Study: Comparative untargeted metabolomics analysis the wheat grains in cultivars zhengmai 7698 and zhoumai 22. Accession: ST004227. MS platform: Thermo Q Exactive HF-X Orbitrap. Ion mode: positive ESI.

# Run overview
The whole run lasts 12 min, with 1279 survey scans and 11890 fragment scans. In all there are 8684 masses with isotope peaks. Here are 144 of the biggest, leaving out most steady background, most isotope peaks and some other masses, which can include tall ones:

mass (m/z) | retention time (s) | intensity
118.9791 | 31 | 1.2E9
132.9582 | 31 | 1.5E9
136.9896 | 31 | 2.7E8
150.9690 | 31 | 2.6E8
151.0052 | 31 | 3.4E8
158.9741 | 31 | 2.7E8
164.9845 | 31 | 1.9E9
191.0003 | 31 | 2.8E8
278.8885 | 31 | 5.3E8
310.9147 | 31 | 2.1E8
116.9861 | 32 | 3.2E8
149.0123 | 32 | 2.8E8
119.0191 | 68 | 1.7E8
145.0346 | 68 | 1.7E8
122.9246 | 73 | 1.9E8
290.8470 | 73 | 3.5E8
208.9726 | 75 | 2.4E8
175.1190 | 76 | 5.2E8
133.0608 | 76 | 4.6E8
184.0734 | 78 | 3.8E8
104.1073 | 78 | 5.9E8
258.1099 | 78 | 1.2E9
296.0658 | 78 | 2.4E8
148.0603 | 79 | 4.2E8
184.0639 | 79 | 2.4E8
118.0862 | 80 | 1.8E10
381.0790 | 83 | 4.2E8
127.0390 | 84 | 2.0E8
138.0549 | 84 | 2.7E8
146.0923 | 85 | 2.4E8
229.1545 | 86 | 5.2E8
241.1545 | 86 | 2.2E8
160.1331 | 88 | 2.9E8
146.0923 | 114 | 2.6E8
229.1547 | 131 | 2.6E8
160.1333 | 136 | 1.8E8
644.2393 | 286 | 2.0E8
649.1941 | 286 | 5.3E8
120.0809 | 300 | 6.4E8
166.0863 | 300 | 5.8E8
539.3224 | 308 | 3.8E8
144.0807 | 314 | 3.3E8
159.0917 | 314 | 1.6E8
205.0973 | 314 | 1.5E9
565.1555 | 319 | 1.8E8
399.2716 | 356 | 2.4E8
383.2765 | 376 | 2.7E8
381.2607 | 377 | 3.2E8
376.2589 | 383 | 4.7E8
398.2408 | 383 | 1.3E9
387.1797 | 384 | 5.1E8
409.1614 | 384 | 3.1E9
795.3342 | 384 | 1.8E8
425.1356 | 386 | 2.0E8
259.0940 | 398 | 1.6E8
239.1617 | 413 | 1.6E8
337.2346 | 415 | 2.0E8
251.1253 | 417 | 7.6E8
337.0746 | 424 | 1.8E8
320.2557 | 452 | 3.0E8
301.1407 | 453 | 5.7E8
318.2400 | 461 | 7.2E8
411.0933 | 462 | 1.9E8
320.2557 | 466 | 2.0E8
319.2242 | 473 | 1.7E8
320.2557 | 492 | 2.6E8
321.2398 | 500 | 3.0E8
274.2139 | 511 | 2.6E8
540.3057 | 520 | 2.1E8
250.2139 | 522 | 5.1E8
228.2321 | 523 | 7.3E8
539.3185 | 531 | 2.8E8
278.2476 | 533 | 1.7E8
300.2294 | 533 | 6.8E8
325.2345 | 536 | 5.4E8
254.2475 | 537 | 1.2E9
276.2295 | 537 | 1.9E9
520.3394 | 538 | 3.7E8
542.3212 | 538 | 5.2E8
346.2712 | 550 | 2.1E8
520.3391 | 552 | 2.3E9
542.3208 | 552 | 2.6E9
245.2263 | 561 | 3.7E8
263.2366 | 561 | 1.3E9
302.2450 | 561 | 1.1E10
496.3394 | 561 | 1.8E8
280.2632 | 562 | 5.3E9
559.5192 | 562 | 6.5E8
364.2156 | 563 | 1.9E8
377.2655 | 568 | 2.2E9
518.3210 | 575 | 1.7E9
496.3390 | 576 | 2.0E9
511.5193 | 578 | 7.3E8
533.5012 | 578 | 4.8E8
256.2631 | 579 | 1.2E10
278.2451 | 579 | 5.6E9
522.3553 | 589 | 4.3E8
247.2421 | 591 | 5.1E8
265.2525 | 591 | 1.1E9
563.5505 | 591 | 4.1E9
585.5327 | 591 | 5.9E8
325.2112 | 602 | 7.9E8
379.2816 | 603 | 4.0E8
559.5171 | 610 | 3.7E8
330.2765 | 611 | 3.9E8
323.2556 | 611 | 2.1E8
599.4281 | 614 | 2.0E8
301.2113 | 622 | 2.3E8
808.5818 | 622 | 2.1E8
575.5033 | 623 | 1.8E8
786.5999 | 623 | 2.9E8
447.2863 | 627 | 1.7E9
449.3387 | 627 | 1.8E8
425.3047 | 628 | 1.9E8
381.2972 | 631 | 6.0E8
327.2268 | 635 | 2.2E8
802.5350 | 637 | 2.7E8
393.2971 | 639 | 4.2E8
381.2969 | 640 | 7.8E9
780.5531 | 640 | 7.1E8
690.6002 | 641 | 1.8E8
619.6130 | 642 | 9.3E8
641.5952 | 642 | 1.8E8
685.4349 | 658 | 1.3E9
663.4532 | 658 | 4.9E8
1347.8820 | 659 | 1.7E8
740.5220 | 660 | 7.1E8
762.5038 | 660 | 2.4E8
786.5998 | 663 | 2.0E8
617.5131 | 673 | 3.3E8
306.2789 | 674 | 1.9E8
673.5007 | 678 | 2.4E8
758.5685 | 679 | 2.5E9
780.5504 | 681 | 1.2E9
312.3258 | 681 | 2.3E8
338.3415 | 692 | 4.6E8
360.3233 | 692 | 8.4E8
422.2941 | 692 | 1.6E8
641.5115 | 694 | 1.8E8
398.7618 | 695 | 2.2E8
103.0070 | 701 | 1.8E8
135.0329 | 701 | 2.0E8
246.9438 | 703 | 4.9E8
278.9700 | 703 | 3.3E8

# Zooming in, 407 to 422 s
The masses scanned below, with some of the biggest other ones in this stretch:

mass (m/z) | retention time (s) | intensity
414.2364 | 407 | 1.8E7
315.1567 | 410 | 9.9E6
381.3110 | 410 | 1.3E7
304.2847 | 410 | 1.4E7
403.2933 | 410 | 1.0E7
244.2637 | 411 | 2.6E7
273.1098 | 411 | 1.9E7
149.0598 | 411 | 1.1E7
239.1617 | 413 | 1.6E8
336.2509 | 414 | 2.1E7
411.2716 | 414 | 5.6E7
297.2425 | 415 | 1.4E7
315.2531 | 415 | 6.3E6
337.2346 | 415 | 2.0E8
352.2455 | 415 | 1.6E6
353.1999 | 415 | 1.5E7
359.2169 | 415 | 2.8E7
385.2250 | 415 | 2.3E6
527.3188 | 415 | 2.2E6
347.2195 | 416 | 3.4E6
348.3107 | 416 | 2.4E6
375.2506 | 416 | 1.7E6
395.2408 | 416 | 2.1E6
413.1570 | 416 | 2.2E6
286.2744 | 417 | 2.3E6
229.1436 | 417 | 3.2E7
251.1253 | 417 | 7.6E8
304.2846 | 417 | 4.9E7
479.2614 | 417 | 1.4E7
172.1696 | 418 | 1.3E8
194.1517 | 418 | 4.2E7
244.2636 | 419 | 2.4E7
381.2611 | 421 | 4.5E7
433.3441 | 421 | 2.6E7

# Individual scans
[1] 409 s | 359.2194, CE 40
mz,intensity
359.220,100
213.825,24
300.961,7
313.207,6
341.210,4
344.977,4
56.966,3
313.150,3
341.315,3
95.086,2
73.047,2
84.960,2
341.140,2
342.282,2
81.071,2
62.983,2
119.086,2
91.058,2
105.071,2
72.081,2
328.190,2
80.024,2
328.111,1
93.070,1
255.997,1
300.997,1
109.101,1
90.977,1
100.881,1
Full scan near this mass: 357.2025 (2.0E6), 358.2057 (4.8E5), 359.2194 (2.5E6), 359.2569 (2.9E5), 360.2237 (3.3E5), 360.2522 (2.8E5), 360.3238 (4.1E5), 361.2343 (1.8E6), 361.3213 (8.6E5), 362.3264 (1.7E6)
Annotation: Best ion formula, uncertain: C20H32NaO4+.

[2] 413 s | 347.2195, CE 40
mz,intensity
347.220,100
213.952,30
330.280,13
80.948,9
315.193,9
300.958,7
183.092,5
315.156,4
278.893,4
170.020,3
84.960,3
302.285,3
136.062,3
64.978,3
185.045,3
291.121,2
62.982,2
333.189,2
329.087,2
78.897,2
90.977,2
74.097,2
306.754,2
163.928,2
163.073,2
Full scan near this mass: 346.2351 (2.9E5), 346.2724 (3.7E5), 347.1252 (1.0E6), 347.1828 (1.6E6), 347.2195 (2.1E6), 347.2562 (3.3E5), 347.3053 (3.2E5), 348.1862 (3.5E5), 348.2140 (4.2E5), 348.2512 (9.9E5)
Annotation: Ion formula C19H32NaO4+; adduct and structure open. Another ion of the same compound would help confirm this. The spectrum may be mixed.

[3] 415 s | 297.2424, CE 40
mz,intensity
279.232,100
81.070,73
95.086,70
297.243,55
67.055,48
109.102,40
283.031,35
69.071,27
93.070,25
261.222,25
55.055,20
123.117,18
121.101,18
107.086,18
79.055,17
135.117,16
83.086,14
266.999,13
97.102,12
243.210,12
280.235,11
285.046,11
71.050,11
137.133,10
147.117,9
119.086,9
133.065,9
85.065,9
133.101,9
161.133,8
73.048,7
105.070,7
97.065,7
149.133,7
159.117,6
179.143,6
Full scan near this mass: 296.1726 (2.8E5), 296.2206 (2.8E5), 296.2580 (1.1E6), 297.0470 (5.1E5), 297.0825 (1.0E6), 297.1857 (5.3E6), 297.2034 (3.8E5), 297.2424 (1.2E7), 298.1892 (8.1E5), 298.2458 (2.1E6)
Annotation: Ion formula C18H33O3+; adduct and structure open. Confidence 1.00.
Annotated peaks:
  55.055: C4H7+
  67.055: C5H7+
  69.071: C5H9+
  71.050: C4H7O+
  79.055: C6H7+
  81.070: C6H9+
  83.086: C6H11+
  85.065: C5H9O+
  93.070: C7H9+
  95.086: C7H11+
  97.065: C6H9O+
  97.102: C7H13+
  105.070: C8H9+
  107.086: C8H11+ loss of C10H22O3
  109.102: C8H13+ loss of C10H20O3
  119.086: C9H11+
  121.101: C9H13+ loss of C9H20O3
  123.117: C9H15+ loss of C9H18O3
  133.065: C9H9O+
  133.101: C10H13+
  135.117: C10H15+ loss of C8H18O3
  137.133: C10H17+ loss of C8H16O3
  147.117: C11H15+
  149.133: C11H17+ loss of C7H16O3
  159.117: C12H15+
  161.133: C12H17+
  179.143: C12H19O+ loss of C6H14O2
  243.210: C18H27+ loss of 3 H2O
  261.222: C18H29O+ loss of 2 H2O
  279.232: C18H31O2+ loss of H2O
  297.243: precursor

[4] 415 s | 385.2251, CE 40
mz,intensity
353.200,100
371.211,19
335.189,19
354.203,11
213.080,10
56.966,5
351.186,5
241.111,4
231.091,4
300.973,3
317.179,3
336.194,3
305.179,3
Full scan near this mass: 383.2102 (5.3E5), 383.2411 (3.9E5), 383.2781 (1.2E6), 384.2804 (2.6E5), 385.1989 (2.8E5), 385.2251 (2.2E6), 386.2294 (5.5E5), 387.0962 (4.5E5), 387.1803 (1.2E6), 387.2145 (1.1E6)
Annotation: Mass differences fit CH4O to 353.200. Tentative formulas, best first: C20H34ClN2O3+ 0.32.

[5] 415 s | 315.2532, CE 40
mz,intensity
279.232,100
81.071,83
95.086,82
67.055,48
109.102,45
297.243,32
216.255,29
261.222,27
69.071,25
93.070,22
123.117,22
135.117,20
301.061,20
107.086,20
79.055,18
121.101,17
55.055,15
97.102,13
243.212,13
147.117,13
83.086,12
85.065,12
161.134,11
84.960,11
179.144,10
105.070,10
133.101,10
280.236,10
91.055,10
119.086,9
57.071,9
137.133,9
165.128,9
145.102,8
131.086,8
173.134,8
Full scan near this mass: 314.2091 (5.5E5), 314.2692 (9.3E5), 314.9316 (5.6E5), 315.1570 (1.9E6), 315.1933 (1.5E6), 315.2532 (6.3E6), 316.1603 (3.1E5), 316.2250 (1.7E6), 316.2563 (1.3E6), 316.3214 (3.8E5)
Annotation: Tentatively the lipid FA 18:1;O2 (C18H34O4, [M+H]+). Confidence 0.53.
Annotated peaks:
  55.055: C4H7+
  57.071: C4H9+
  67.055: C5H7+
  69.071: C5H9+
  79.055: C6H7+
  81.071: C6H9+
  83.086: C6H11+
  85.065: C5H9O+
  91.055: C7H7+
  93.070: C7H9+
  95.086: C7H11+
  97.102: C7H13+
  105.070: C8H9+
  107.086: C8H11+
  109.102: C8H13+
  119.086: C9H11+
  121.101: C9H13+
  123.117: C9H15+ loss of C9H20O4
  131.086: C10H11+
  133.101: C10H13+
  135.117: C10H15+
  137.133: C10H17+ loss of C8H18O4
  145.102: C11H13+
  147.117: C11H15+
  161.134: C12H17+
  165.128: C11H17O+
  173.134: C13H17+
  243.212: C18H27+
  261.222: C18H29O+ loss of 3 H2O
  279.232: C18H31O2+ loss of 2 H2O
  297.243: C18H33O3+ loss of H2O

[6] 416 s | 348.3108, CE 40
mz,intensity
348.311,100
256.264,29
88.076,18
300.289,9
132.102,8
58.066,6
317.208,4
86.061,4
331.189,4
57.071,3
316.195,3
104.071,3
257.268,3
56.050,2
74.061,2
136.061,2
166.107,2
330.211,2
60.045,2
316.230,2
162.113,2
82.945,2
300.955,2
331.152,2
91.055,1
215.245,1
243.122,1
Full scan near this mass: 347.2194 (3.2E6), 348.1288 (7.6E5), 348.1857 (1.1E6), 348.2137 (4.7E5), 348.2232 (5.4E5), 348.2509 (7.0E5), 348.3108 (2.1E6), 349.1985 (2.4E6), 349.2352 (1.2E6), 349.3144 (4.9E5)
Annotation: Ion formula C19H42NO4+; adduct and structure open. Confidence 0.97.
Annotated peaks:
  56.050: C3H6N+
  57.071: C4H9+
  58.066: C3H8N+
  60.045: C2H6NO+
  74.061: C3H8NO+
  86.061: C4H8NO+
  88.076: C4H10NO+
  91.055: C7H7+
  104.071: C4H10NO2+
  132.102: C6H14NO2+
  136.061: C4H10NO4+
  162.113: C7H16NO3+ loss of C12H26O
  166.107: C6H16NO4+ loss of C13H26
  256.264: C16H34NO+ loss of C3H8O3
  348.311: precursor

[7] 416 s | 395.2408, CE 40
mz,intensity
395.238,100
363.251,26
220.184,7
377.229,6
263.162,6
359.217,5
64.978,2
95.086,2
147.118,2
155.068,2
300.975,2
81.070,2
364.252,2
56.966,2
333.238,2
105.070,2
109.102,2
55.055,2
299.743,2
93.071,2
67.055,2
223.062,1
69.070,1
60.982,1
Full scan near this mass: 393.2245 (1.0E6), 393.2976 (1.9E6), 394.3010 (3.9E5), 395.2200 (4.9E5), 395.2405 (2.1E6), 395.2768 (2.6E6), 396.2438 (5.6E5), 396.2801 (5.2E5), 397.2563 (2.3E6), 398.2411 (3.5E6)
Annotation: Small ions: 147.118 C11H15+, 109.102 C8H13+, 105.070 C8H9+, 95.086 C7H11+, 93.071 C7H9+, 81.070 C6H9+, 69.070 C5H9+, 67.055 C5H7+, 55.055 C4H7+. The spectrum may be mixed.

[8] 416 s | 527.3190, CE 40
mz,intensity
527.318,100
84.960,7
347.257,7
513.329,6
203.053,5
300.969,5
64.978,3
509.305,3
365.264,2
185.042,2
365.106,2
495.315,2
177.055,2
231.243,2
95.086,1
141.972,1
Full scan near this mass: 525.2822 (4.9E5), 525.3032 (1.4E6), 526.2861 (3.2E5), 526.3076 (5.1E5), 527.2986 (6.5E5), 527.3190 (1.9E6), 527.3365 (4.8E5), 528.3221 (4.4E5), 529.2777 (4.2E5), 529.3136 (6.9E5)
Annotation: Best ion formula, uncertain: C26H48NaO9+.

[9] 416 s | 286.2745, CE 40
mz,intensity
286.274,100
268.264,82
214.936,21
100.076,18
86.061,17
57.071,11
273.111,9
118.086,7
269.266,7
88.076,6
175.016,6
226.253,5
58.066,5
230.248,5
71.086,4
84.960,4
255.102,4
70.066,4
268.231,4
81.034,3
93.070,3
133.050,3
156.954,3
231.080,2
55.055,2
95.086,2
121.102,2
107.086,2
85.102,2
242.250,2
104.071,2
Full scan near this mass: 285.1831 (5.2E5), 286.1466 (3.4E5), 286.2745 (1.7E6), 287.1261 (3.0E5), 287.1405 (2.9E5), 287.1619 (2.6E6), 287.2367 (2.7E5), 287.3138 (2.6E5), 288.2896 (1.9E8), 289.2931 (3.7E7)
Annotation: Ion C17H36NO2+, likely [M+H]+ of C17H35NO2; structure open. Confidence 0.86.
Annotated peaks:
  57.071: C4H9+
  58.066: C3H8N+
  70.066: C4H8N+
  71.086: C5H11+
  86.061: C4H8NO+
  88.076: C4H10NO+ loss of C13H26O
  100.076: C5H10NO+ loss of C12H26O
  118.086: C5H12NO2+ loss of C12H24
  226.253: C15H32N+ loss of C2H4O2
  230.248: C14H32NO+ loss of C3H4O
  268.264: C17H34NO+ loss of H2O
  286.274: precursor

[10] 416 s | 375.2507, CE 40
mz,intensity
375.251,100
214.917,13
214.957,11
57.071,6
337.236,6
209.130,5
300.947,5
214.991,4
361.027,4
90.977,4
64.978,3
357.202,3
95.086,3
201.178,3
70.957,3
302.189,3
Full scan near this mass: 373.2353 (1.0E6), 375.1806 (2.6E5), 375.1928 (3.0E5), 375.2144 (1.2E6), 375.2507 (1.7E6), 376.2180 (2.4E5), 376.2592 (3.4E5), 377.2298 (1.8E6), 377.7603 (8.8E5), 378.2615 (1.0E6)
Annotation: Small ions: 95.086 C7H11+, 57.071 C4H9+. The spectrum may be mixed.

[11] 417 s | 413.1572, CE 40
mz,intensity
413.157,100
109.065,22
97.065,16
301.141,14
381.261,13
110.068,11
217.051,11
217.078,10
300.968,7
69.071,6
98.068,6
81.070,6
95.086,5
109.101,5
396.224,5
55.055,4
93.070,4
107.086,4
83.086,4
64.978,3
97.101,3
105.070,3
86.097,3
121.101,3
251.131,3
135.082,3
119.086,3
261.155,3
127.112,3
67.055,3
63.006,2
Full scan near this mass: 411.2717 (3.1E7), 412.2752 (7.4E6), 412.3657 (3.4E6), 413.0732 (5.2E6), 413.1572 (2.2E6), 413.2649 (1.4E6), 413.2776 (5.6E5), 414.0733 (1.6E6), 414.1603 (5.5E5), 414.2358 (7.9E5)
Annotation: Small ions: 121.101 C9H13+, 119.086 C9H11+, 109.101 C8H13+, 109.065 C7H9O+, 107.086 C8H11+, 105.070 C8H9+, 97.101 C7H13+, 97.065 C6H9O+, 95.086 C7H11+, 93.070 C7H9+, 86.097 C5H12N+, 83.086 C6H11+, 81.070 C6H9+, 69.071 C5H9+, 67.055 C5H7+, 55.055 C4H7+. The spectrum may be mixed.

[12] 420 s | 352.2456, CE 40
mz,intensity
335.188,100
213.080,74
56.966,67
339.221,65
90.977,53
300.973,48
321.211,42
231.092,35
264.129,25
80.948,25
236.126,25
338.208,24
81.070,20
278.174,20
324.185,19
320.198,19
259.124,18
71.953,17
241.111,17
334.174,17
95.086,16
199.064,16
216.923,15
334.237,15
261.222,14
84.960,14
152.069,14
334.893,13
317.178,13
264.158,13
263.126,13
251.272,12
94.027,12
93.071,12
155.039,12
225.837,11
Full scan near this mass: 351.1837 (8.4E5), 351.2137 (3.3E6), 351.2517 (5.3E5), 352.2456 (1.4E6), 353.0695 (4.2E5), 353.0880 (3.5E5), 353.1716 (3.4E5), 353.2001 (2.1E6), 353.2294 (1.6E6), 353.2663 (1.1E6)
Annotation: Mass differences fit H2O to 334.237. Small ions: 95.086 C7H11+, 93.071 C7H9+, 81.070 C6H9+.

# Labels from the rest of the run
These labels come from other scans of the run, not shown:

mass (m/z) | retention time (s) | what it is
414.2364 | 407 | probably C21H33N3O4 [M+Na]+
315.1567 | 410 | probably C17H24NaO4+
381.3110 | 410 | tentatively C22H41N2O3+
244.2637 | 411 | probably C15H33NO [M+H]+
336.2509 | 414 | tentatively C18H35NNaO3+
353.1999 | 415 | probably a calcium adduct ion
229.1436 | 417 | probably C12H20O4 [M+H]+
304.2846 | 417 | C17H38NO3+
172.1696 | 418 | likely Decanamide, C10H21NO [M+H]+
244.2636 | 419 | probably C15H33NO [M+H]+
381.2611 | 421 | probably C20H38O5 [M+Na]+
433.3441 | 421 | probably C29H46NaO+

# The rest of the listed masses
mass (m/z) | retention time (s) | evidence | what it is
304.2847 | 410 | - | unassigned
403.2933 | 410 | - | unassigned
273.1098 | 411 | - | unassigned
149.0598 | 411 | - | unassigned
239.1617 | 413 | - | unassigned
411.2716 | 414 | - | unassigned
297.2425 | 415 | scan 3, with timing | probably [M+H-H2O]+ of the molecule that gives 315.2531 (tentatively FA 18:1;O2)
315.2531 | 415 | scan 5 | tentatively FA 18:1;O2, C18H34O4 [M+H]+
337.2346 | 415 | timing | probably [M+Na]+ of the molecule that gives 315.2531 (tentatively FA 18:1;O2)
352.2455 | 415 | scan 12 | unassigned
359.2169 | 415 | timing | probably [M+2Na-H]+ of the molecule that gives 315.2531 (tentatively FA 18:1;O2)
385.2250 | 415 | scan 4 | unassigned
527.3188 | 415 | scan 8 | tentatively C26H48NaO9+
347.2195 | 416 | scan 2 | probably C19H32NaO4+ (the spectrum may be mixed)
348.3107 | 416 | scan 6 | C19H42NO4+
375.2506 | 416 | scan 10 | unassigned
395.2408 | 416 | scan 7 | unassigned
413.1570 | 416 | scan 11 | unassigned
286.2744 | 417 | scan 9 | probably C17H35NO2 [M+H]+
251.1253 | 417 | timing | probably [M+Na]+ of the molecule that gives 229.1436 (C12H20O4)
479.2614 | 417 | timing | probably [2M+Na]+ of the molecule that gives 229.1436 (C12H20O4)
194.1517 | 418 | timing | probably [M+Na]+ of the molecule that gives 172.1696 (likely Decanamide)

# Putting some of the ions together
- At 415 s, 4 masses probably come from one molecule, tentatively FA 18:1;O2 (C18H34O4): 315.2531 [M+H]+, 337.2346 [M+Na]+, 297.2425 [M+H-H2O]+ and 359.2169 [M+2Na-H]+.
- At 417 s, 3 masses probably come from one molecule, C12H20O4: 229.1436 [M+H]+, 251.1253 [M+Na]+ and 479.2614 [2M+Na]+.
- At 418 s, 2 masses probably come from one molecule, likely Decanamide (C10H21NO): 172.1696 [M+H]+ and 194.1517 [M+Na]+.